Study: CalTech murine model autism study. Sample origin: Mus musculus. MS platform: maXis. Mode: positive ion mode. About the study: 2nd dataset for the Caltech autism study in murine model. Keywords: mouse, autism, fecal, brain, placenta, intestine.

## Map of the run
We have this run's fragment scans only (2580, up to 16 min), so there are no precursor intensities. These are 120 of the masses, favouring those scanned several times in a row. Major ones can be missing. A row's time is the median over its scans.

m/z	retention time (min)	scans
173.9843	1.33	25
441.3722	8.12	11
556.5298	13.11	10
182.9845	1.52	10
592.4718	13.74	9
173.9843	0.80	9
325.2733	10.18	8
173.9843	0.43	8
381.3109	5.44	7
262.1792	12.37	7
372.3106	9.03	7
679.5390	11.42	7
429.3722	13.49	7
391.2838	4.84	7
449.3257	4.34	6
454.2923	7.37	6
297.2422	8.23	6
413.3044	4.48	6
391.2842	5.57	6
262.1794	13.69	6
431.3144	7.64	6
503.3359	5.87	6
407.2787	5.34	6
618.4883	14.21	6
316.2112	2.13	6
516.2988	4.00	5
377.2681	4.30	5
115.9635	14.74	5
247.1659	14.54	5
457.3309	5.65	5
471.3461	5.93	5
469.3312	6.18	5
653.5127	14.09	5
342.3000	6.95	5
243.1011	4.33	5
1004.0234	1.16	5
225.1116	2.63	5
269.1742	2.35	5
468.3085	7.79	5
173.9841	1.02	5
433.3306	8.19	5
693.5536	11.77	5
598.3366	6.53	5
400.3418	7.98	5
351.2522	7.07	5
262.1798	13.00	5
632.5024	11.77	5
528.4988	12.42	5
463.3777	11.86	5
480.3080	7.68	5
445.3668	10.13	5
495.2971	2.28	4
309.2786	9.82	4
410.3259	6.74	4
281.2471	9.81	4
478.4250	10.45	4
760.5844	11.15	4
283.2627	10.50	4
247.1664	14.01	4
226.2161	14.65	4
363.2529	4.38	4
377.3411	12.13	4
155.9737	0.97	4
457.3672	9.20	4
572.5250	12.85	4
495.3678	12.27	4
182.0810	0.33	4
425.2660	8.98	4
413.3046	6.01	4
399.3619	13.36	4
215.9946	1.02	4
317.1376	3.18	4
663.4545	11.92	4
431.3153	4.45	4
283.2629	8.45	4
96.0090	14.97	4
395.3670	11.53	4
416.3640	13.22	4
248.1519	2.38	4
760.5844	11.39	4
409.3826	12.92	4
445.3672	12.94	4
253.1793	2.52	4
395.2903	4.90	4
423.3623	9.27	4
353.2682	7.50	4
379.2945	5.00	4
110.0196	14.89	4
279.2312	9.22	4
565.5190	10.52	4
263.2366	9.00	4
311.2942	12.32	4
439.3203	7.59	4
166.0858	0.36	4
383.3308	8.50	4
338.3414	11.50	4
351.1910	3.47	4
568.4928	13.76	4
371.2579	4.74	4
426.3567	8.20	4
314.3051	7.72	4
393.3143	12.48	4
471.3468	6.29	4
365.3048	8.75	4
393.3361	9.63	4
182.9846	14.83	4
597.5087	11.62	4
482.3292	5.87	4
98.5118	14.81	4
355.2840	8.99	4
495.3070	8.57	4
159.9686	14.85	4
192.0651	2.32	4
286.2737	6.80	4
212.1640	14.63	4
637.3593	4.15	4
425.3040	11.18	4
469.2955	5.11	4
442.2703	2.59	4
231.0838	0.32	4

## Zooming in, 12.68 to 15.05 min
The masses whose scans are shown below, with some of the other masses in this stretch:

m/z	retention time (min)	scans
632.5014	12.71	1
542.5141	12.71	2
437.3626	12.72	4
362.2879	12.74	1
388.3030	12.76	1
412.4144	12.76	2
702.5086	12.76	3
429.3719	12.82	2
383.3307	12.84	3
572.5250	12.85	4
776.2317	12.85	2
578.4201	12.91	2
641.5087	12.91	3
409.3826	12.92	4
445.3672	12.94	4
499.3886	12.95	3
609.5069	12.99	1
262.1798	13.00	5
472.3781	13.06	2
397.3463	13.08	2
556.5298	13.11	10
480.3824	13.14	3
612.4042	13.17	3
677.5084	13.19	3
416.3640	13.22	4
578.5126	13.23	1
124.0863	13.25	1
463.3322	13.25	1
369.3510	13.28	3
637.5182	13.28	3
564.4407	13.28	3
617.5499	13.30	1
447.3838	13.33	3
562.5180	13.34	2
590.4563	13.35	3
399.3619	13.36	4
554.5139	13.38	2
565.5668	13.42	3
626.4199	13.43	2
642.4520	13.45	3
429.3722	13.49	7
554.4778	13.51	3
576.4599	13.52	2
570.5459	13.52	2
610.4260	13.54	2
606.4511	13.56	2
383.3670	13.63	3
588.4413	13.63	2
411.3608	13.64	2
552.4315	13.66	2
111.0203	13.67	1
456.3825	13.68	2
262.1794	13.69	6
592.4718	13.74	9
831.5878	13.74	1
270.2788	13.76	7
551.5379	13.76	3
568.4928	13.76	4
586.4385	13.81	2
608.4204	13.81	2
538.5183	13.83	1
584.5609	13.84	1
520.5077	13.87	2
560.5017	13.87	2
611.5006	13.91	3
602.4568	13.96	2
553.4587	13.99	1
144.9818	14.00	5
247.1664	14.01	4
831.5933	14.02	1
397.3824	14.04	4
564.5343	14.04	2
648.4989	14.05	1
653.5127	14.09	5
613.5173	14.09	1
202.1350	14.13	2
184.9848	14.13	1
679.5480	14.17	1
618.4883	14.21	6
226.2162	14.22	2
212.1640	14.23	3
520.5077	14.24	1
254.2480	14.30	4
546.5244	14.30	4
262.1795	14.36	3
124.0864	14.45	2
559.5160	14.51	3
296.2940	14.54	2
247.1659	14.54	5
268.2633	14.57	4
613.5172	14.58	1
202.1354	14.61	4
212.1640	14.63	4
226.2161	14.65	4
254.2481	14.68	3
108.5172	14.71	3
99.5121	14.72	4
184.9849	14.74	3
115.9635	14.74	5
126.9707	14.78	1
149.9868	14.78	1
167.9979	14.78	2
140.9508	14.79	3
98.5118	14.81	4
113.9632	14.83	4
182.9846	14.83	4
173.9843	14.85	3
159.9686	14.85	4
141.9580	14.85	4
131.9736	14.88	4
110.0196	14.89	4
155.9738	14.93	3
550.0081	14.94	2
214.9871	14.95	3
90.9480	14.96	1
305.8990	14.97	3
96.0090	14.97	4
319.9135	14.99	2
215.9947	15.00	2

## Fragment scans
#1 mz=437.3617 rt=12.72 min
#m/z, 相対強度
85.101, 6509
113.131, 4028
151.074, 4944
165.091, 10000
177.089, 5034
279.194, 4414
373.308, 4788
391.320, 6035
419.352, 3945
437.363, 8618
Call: Best ion formula, uncertain: C27H49O4+. (p = 0.63).
Fragment ions:
- 437.363 C27H49O4+ precursor
- 391.320 C25H43O3+ (C2H6O lost)
- 373.308 C25H41O2+
- 279.194 C17H27O3+ (C10H22O lost)
- 165.091 C10H13O2+
- 151.074 C9H11O2+
- 113.131 C8H17+
- 85.101 C6H13+

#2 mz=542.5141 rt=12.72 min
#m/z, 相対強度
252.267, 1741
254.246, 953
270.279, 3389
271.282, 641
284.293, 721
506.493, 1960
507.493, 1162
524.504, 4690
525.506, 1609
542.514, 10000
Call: C33H68NO4+; most likely C33H67NO4 as [M+H]+. No structure assigned. (p = 0.96). Class: Sphingolipids.
Fragment ions:
- 542.514 C33H68NO4+ precursor
- 524.504 C33H66NO3+ (H2O lost)
- 506.493 C33H64NO2+ (2 H2O lost)
- 270.279 C17H36NO+
- 252.267 C17H34N+

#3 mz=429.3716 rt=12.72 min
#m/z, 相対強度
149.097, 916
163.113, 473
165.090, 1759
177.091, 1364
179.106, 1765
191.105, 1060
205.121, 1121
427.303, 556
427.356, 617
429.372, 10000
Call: Ion formula C29H49O2+; adduct and structure open. (p = 0.99).
Fragment ions:
- 429.372 C29H49O2+ precursor
- 205.121 C13H17O2+
- 179.106 C11H15O2+
- 177.091 C11H13O2+
- 165.090 C10H13O2+

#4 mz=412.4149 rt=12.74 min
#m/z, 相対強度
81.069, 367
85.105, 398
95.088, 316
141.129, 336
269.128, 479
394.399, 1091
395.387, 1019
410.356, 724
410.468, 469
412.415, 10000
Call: Best ion formula, uncertain: C26H54NO2+.

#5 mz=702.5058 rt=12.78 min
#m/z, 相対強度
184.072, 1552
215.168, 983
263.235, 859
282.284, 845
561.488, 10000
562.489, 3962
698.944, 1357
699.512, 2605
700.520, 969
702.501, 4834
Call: Ion formula C38H73NO8P+; adduct and structure open. (p = 0.99).
Fragment ions:
- 702.501 C38H73NO8P+ precursor
- 184.072 C5H15NO4P+

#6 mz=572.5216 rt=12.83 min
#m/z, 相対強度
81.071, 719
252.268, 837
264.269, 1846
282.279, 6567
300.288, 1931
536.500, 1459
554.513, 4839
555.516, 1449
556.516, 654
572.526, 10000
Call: C34H70NO5+; most likely C34H69NO5 as [M+H]+. No structure assigned. (p = 0.93).
Fragment ions:
- 572.526 C34H70NO5+ precursor
- 554.513 C34H68NO4+ (H2O lost)
- 300.288 C18H38NO2+
- 282.279 C18H36NO+
- 252.268 C17H34N+
- 81.071 C6H9+

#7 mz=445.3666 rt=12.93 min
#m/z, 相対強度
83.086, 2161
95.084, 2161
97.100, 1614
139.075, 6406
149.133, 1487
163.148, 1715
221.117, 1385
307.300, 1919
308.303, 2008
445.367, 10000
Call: Ion formula C29H49O3+; adduct and structure open. (p = 0.97).
Fragment ions:
- 445.367 C29H49O3+ precursor
- 221.117 C13H17O3+
- 163.148 C12H19+
- 139.075 C8H11O2+
- 97.100 C7H13+
- 95.084 C7H11+
- 83.086 C6H11+

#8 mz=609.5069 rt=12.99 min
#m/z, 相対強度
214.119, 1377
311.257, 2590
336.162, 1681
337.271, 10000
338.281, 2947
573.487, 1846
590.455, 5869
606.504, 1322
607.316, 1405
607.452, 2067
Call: Best ion formula, uncertain: C37H69O6+.

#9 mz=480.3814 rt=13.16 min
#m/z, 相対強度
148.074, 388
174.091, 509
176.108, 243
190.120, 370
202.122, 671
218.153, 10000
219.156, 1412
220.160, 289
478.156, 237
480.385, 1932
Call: Tentative formulas, best first: C32H50NO2+, score 0.32.

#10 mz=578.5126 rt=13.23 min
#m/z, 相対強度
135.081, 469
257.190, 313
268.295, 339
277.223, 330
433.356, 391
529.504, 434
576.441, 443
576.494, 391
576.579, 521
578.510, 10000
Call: Best ion formula, uncertain: C34H69NNaO4+. Another ion of the same compound would help confirm this.

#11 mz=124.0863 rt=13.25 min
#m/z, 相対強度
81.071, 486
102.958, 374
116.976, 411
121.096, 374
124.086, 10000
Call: Best ion formula, uncertain: C6H10N3+. This scan alone may not settle the call.

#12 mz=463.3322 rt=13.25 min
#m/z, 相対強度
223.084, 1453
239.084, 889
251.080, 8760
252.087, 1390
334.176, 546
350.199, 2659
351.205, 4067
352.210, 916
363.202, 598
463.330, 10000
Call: C30H43N2O2+; most likely C30H42N2O2 as [M+H]+. No structure assigned. This scan alone may not settle the call. (p = 0.88).
Fragment ions:
- 463.330 C30H43N2O2+ precursor
- 351.205 C22H27N2O2+ (C8H16 lost)
- 251.080 C15H11N2O2+
Chance of each structure for C30H42N2O2 [M+H]+:
- 1,4-bis(2-ethylhexylamino)anthracene-9,10-dione, CCCCC(CC)CNc1ccc(NCC(CC)CCCC)c2c1C(=O)c1ccccc1C2=O 0.10
- 1,4-bis(octylamino)anthracene-9,10-dione, CCCCCCCCNc1ccc(NCCCCCCCC)c2c1C(=O)c1ccccc1C2=O 0.08
- none of these 0.82

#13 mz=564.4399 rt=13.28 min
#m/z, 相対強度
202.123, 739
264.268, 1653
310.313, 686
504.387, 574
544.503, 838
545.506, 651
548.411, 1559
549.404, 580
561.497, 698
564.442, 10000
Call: No annotation.

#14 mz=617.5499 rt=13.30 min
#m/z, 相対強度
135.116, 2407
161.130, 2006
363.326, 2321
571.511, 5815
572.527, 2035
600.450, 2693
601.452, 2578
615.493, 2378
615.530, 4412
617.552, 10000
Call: Best ion formula, uncertain: C40H73O4+.

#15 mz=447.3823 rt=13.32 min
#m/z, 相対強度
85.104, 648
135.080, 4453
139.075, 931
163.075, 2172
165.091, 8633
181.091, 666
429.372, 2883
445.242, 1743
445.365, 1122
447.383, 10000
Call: C29H51O3+; most likely C29H50O3 as [M+H]+. No structure assigned. (p = 0.92).
Fragment ions:
- 447.383 C29H51O3+ precursor
- 429.372 C29H49O2+ (H2O lost)
- 165.091 C10H13O2+
- 163.075 C10H11O2+
- 139.075 C8H11O2+
- 135.080 C9H11O+
Chance of each structure for C29H50O3 [M+H]+:
- Tocopherylquinone, CC1=C(C)C(=O)C(CCC(C)(O)CCCC(C)CCCC(C)CCCC(C)C)=C(C)C1=O 0.49
- CC1=C(C)C2(O)OC(C)(CCCC(C)CCCC(C)CCCC(C)C)CCC2=C(C)C1=O 0.08
- Cc1c(O)c(C)c2c(c1CO)OC(C)(CCCC(C)CCCC(C)CCCC(C)C)CC2 0.07
- CC1=C(C)C(=O)C2(CCC(C)CCCC(C)CCCC(C)CCCC(C)C)OC2(C)C1=O 0.04
- CC1=C(C)C2=C(CCC(C)(CCCC(C)CCCC(C)CCCC(C)C)O2)C(C)(O)C1=O 0.03
- none of these 0.29

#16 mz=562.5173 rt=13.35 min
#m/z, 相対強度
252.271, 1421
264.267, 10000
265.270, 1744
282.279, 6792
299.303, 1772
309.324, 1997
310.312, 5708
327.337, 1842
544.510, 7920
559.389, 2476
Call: ceramide; Cer 18:1;O2/18:2; C36H67NO3; [M+H]+.
Fragment ions:
- 282.279 C18H36NO+
- 264.267 C18H34N+

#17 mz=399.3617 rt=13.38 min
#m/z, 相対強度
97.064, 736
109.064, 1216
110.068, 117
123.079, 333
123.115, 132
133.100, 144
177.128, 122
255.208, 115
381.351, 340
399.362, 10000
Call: C28H47O+; most likely C28H46O as [M+H]+. No structure assigned. (p = 0.96).
Fragment ions:
- 399.362 C28H47O+ precursor
- 381.351 C28H45+ (H2O lost)
- 177.128 C12H17O+
- 133.100 C10H13+
- 123.079 C8H11O+
- 109.064 C7H9O+
- 97.064 C6H9O+
Chance of each structure for C28H46O [M+H]+:
- campest-4-en-3-one, CC(C)C(C)CCC(C)C1CCC2C3CCC4=CC(=O)CCC4(C)C3CCC12C 0.48
- CCC(C)CCCC(C)C1CCC2C3CCC4=CC(=O)CCC4(C)C3CCC12C 0.10
- CCC(CCCC1CCC2C3CCC4=CC(=O)CCC4(C)C3CCC12C)C(C)C 0.04
- CC(C)CCCC(C)C1CCC2C3C(C)CC4=CC(=O)CCC4(C)C3CCC12C 0.04
- CC(C)CCCC(C)C1CCC2C3CC(C)C4=CC(=O)CCC4(C)C3CCC12C 0.04
- none of these 0.30

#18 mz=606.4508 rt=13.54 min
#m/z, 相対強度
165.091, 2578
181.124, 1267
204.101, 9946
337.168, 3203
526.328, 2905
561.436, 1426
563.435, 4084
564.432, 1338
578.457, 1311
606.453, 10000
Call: Neutral losses: CO to 578.457.

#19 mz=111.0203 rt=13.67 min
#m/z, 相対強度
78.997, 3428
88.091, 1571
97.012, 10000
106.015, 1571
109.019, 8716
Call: Ion formula C2H8O3P+; adduct and structure open. This scan alone may not settle the call. Some main peaks are unassigned, so the spectrum may be mixed.

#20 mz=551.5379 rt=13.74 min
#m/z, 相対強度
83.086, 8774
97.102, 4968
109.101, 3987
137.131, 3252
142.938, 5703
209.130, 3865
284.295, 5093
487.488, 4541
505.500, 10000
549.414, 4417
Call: Fragments with one fitting formula: 109.101 C8H13+.

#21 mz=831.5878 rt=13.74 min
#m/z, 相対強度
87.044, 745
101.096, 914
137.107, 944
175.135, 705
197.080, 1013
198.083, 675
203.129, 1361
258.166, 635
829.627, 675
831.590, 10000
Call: Fragments with one fitting formula: 137.107 C8H13N2+, 101.096 C6H13O+, 87.044 C4H7O2+.

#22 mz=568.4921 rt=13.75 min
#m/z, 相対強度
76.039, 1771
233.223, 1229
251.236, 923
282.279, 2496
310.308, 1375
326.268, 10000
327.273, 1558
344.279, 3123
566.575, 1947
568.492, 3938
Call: C34H66NO5+; most likely C34H65NO5 as [M+H]+. No structure assigned. This scan alone may not settle the call. (p = 0.92).
Fragment ions:
- 568.492 C34H66NO5+ precursor
- 344.279 C19H38NO4+
- 326.268 C19H36NO3+
- 282.279 C18H36NO+
- 251.236 C17H31O+
- 76.039 C2H6NO2+

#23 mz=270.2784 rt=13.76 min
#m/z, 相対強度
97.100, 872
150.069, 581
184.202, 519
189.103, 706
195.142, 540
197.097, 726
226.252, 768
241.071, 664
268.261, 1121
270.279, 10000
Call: Best ion formula, uncertain: C17H36NO+. This scan alone may not settle the call.

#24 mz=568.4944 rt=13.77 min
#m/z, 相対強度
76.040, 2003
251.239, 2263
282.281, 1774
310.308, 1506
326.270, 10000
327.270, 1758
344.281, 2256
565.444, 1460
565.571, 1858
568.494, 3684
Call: Best ion formula, uncertain: C34H66NO5+. This scan alone may not settle the call.

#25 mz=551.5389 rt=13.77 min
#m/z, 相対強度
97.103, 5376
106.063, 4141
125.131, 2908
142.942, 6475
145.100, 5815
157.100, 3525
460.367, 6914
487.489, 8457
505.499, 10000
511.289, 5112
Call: No confident match or formula.

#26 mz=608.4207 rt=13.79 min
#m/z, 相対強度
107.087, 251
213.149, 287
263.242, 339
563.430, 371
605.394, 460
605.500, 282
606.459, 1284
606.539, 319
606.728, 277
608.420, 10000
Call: Best ion formula, uncertain: C36H60NNaO3P+. Another ion of the same compound would help confirm this.

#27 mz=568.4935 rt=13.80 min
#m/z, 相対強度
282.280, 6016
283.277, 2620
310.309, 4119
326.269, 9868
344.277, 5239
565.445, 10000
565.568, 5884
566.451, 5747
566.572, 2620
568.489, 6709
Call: Best ion formula, uncertain: C34H66NO5+.

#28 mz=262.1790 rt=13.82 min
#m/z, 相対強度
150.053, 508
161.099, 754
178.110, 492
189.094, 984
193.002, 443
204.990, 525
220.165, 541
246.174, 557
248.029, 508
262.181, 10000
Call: Ion formula C16H24NO2+; adduct and structure open. This scan alone may not settle the call.

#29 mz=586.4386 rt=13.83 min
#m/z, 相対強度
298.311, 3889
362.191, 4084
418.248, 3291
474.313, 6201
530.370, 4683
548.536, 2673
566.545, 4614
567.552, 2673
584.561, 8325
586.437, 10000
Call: Best ion formula, uncertain: C36H61NO3P+. This scan alone may not settle the call.

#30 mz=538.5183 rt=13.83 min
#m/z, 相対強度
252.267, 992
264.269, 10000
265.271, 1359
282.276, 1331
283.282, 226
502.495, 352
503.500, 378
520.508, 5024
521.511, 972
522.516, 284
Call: [M+H]+ of Cer 18:1;O2/16:0, C34H67NO3; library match, given at the level the spectrum supports. Double-bond positions are not determined.
Fragment ions:
- 520.508 C34H66NO2+ (H2O lost)
- 264.269 C18H34N+
- 252.267 C17H34N+

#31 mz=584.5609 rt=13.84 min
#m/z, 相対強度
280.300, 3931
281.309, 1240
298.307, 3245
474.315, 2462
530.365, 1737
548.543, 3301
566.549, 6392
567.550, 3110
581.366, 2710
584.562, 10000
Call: C36H74NO4+; most likely C36H73NO4 as [M+H]+. No structure assigned.

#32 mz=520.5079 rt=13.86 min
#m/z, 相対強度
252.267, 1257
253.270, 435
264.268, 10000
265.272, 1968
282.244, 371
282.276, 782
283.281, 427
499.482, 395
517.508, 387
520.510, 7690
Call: Appears at about the same time as scan 30, and together they fit one molecule, C34H67NO3, as [M+H]+ there and [M+H-H2O]+ here. So this ion is probably C34H66NO2+.
Fragment ions:
- 520.510 C34H66NO2+ precursor
- 264.268 C18H34N+
- 252.267 C17H34N+

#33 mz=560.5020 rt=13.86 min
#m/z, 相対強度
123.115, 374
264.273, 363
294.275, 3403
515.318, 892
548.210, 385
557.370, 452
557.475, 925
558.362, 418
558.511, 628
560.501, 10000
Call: Appears at about the same time as scan 30, and the two masses fit one molecule, C34H67NO3, as [M+H]+ there and [M+Na]+ here. The ion is then C34H67NNaO3+.

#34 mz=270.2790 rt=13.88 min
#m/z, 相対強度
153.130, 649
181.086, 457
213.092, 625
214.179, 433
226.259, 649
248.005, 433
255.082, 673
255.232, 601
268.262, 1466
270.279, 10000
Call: Best ion formula, uncertain: C17H36NO+.

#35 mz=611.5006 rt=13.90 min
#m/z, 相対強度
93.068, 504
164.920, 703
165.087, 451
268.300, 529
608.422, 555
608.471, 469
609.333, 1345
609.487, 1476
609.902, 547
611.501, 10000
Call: No annotation.

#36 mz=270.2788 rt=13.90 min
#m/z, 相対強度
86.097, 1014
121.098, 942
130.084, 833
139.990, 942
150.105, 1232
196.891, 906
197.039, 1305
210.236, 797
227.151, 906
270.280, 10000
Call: Best ion formula, uncertain: C17H36NO+. This scan alone may not settle the call.

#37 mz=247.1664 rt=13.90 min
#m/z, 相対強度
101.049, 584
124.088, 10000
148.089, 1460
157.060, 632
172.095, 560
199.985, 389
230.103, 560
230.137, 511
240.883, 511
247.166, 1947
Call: Best ion formula, uncertain: C12H19N6+. This scan alone may not settle the call.

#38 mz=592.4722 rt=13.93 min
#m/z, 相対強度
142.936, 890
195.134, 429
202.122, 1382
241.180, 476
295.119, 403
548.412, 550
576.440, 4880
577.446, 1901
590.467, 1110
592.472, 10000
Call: Tentative formulas, best first: C39H62NO3+, score 0.53. The first would be C39H61NO3 as [M+H]+. Assuming C39H62NO3+: fragments: 576.440 C38H58NO3+, 241.180 C14H25O3+, 202.122 C13H16NO+.

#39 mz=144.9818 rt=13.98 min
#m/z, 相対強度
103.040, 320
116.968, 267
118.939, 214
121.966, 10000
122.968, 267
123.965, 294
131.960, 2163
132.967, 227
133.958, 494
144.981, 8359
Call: Reads as inorganic or metal-containing ion. (p = 0.80)

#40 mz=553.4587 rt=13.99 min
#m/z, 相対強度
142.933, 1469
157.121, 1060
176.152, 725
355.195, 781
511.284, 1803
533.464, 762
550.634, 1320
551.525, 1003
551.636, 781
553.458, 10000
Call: Unassigned.

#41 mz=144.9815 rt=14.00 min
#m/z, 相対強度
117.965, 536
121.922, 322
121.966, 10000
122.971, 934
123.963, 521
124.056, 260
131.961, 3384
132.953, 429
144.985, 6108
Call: Reads as inorganic or metal-containing ion. (p = 0.80)

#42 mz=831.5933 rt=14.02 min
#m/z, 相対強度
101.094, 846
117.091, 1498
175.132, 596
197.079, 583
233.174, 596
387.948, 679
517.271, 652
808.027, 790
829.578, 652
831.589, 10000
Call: Fragments with one fitting formula: 117.091 C6H13O2+.

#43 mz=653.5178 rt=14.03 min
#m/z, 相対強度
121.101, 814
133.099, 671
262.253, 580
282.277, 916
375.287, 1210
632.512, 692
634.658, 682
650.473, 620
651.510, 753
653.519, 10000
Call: Fragments with one fitting formula: 121.101 C9H13+.

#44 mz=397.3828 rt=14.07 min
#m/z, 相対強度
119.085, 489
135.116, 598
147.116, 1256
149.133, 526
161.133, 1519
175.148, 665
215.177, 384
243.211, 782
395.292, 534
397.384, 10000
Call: Fragments with one fitting formula: 147.116 C11H15+, 135.116 C10H15+, 119.085 C9H11+.

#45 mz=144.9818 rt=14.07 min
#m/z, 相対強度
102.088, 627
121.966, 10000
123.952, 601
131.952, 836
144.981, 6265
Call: Reads as inorganic or metal-containing ion. (p = 0.65)

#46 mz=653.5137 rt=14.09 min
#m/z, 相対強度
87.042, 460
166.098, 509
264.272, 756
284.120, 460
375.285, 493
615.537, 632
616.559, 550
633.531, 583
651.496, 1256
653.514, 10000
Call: Best ion formula, uncertain: C42H69O5+. The call may need more than this one scan.

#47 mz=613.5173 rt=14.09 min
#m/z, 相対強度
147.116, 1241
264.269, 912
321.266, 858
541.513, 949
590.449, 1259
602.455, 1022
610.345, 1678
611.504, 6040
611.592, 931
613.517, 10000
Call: Best ion formula, uncertain: C40H69O4+.

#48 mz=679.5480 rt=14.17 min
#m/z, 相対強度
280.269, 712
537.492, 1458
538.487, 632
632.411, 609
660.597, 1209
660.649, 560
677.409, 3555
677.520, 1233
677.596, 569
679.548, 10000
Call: No annotation.

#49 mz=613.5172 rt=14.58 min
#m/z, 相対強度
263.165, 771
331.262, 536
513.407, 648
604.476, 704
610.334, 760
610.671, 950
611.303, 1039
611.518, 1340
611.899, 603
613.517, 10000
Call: Not annotated.

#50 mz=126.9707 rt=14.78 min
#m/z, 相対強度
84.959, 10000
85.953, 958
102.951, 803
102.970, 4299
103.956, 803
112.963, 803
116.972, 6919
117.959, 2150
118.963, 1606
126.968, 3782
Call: Reads as inorganic or metal-containing ion. (p = 0.80)

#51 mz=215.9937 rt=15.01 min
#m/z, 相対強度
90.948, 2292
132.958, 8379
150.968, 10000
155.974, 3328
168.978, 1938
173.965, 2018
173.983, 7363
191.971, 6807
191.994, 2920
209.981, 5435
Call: Reads as inorganic or metal-containing ion. (p = 0.80)

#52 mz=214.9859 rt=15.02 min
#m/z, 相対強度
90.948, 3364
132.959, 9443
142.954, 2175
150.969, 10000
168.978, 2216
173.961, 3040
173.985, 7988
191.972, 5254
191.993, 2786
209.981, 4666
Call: Reads as inorganic or metal-containing ion. (p = 0.80)

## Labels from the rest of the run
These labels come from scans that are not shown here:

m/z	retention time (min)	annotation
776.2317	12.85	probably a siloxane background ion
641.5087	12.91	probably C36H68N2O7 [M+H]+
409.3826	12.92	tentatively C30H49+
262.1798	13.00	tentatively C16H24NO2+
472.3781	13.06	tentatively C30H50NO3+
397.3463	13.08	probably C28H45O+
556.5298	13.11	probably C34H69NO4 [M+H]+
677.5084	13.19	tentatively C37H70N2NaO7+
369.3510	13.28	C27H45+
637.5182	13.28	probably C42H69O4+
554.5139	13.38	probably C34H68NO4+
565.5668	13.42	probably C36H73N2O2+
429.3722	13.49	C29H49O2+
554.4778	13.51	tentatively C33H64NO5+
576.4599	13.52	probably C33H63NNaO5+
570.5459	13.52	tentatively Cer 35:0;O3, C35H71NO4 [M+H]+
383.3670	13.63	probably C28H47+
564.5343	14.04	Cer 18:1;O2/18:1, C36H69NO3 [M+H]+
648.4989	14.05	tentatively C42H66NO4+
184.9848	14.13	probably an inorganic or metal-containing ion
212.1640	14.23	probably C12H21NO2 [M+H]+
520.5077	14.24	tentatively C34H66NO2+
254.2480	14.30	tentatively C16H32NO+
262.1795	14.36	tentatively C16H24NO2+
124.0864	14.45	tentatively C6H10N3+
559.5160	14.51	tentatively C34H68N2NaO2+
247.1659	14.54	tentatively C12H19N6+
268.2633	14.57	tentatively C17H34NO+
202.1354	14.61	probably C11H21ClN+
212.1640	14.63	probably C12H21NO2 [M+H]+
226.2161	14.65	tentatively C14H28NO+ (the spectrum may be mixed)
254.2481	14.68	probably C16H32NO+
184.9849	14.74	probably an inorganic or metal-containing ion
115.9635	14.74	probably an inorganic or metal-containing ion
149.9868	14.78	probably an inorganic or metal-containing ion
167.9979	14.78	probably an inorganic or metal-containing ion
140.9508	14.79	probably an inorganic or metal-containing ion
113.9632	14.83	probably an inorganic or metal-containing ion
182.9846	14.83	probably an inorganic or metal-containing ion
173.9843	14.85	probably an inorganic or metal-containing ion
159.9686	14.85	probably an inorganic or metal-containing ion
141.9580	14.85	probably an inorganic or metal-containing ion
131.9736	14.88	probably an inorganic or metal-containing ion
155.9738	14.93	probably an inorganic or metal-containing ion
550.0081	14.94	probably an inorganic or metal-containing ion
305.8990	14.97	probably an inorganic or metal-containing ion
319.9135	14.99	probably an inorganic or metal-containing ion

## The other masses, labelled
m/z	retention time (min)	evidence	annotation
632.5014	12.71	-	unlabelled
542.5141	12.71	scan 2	probably C33H67NO4 [M+H]+
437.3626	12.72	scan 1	tentatively C27H49O4+
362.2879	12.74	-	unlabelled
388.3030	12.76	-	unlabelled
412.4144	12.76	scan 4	tentatively C26H54NO2+
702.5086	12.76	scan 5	C38H73NO8P+
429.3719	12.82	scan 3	C29H49O2+
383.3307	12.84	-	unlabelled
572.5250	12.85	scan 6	probably C34H69NO5 [M+H]+
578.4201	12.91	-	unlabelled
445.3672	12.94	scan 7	C29H49O3+
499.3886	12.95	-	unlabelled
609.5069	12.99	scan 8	tentatively C37H69O6+
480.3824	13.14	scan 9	unlabelled
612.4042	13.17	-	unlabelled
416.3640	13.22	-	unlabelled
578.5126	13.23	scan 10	tentatively C34H69NNaO4+
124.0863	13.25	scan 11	tentatively C6H10N3+
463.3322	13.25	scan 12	probably C30H42N2O2 [M+H]+
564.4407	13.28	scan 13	unlabelled
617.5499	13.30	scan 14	tentatively C40H73O4+
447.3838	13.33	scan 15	probably C29H50O3 [M+H]+
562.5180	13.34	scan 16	Cer 18:1;O2/18:2, C36H67NO3 [M+H]+
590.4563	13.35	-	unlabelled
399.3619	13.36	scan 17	probably C28H46O [M+H]+
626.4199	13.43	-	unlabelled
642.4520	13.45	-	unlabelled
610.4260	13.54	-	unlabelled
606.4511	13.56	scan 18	unlabelled
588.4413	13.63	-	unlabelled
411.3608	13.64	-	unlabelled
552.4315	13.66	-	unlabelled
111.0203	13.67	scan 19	probably C2H8O3P+ (the spectrum may be mixed)
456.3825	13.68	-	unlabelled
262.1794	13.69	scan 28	probably C16H24NO2+
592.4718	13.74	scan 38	unlabelled
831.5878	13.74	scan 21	unlabelled
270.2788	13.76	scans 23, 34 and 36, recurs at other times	tentatively C17H36NO+ (perhaps background, or a peak's tail)
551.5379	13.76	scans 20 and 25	unlabelled
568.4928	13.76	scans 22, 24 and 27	probably C34H65NO5 [M+H]+
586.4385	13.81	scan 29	tentatively C36H61NO3P+
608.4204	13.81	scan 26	tentatively C36H60NNaO3P+
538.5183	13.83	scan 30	putatively Cer 18:1;O2/16:0, C34H67NO3 [M+H]+
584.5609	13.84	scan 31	probably C36H73NO4 [M+H]+
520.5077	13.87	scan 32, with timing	probably [M+H-H2O]+ of the molecule that gives 538.5183 (putatively Cer 18:1;O2/16:0)
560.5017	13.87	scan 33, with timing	probably [M+Na]+ of the molecule that gives 538.5183 (putatively Cer 18:1;O2/16:0)
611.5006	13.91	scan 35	unlabelled
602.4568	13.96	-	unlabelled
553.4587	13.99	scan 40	unlabelled
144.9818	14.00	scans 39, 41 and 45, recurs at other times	probably an inorganic or metal-containing ion (perhaps background, or a peak's tail)
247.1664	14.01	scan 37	tentatively C12H19N6+
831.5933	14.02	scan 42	unlabelled
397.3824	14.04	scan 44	unlabelled
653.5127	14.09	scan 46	tentatively C42H69O5+
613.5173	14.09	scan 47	tentatively C40H69O4+
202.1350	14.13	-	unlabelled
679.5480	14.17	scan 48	unlabelled
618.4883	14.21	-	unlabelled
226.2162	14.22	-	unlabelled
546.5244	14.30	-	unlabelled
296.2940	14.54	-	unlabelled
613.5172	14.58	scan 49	unlabelled
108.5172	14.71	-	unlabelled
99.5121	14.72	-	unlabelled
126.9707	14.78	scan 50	probably an inorganic or metal-containing ion
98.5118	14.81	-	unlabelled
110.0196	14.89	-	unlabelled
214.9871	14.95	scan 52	probably an inorganic or metal-containing ion
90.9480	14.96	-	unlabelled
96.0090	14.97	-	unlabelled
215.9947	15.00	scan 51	probably an inorganic or metal-containing ion

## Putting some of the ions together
- At 13.83 min, 3 masses probably come from one molecule, putatively Cer 18:1;O2/16:0 (C34H67NO3): 538.5183 [M+H]+, 560.5017 [M+Na]+ and 520.5077 [M+H-H2O]+.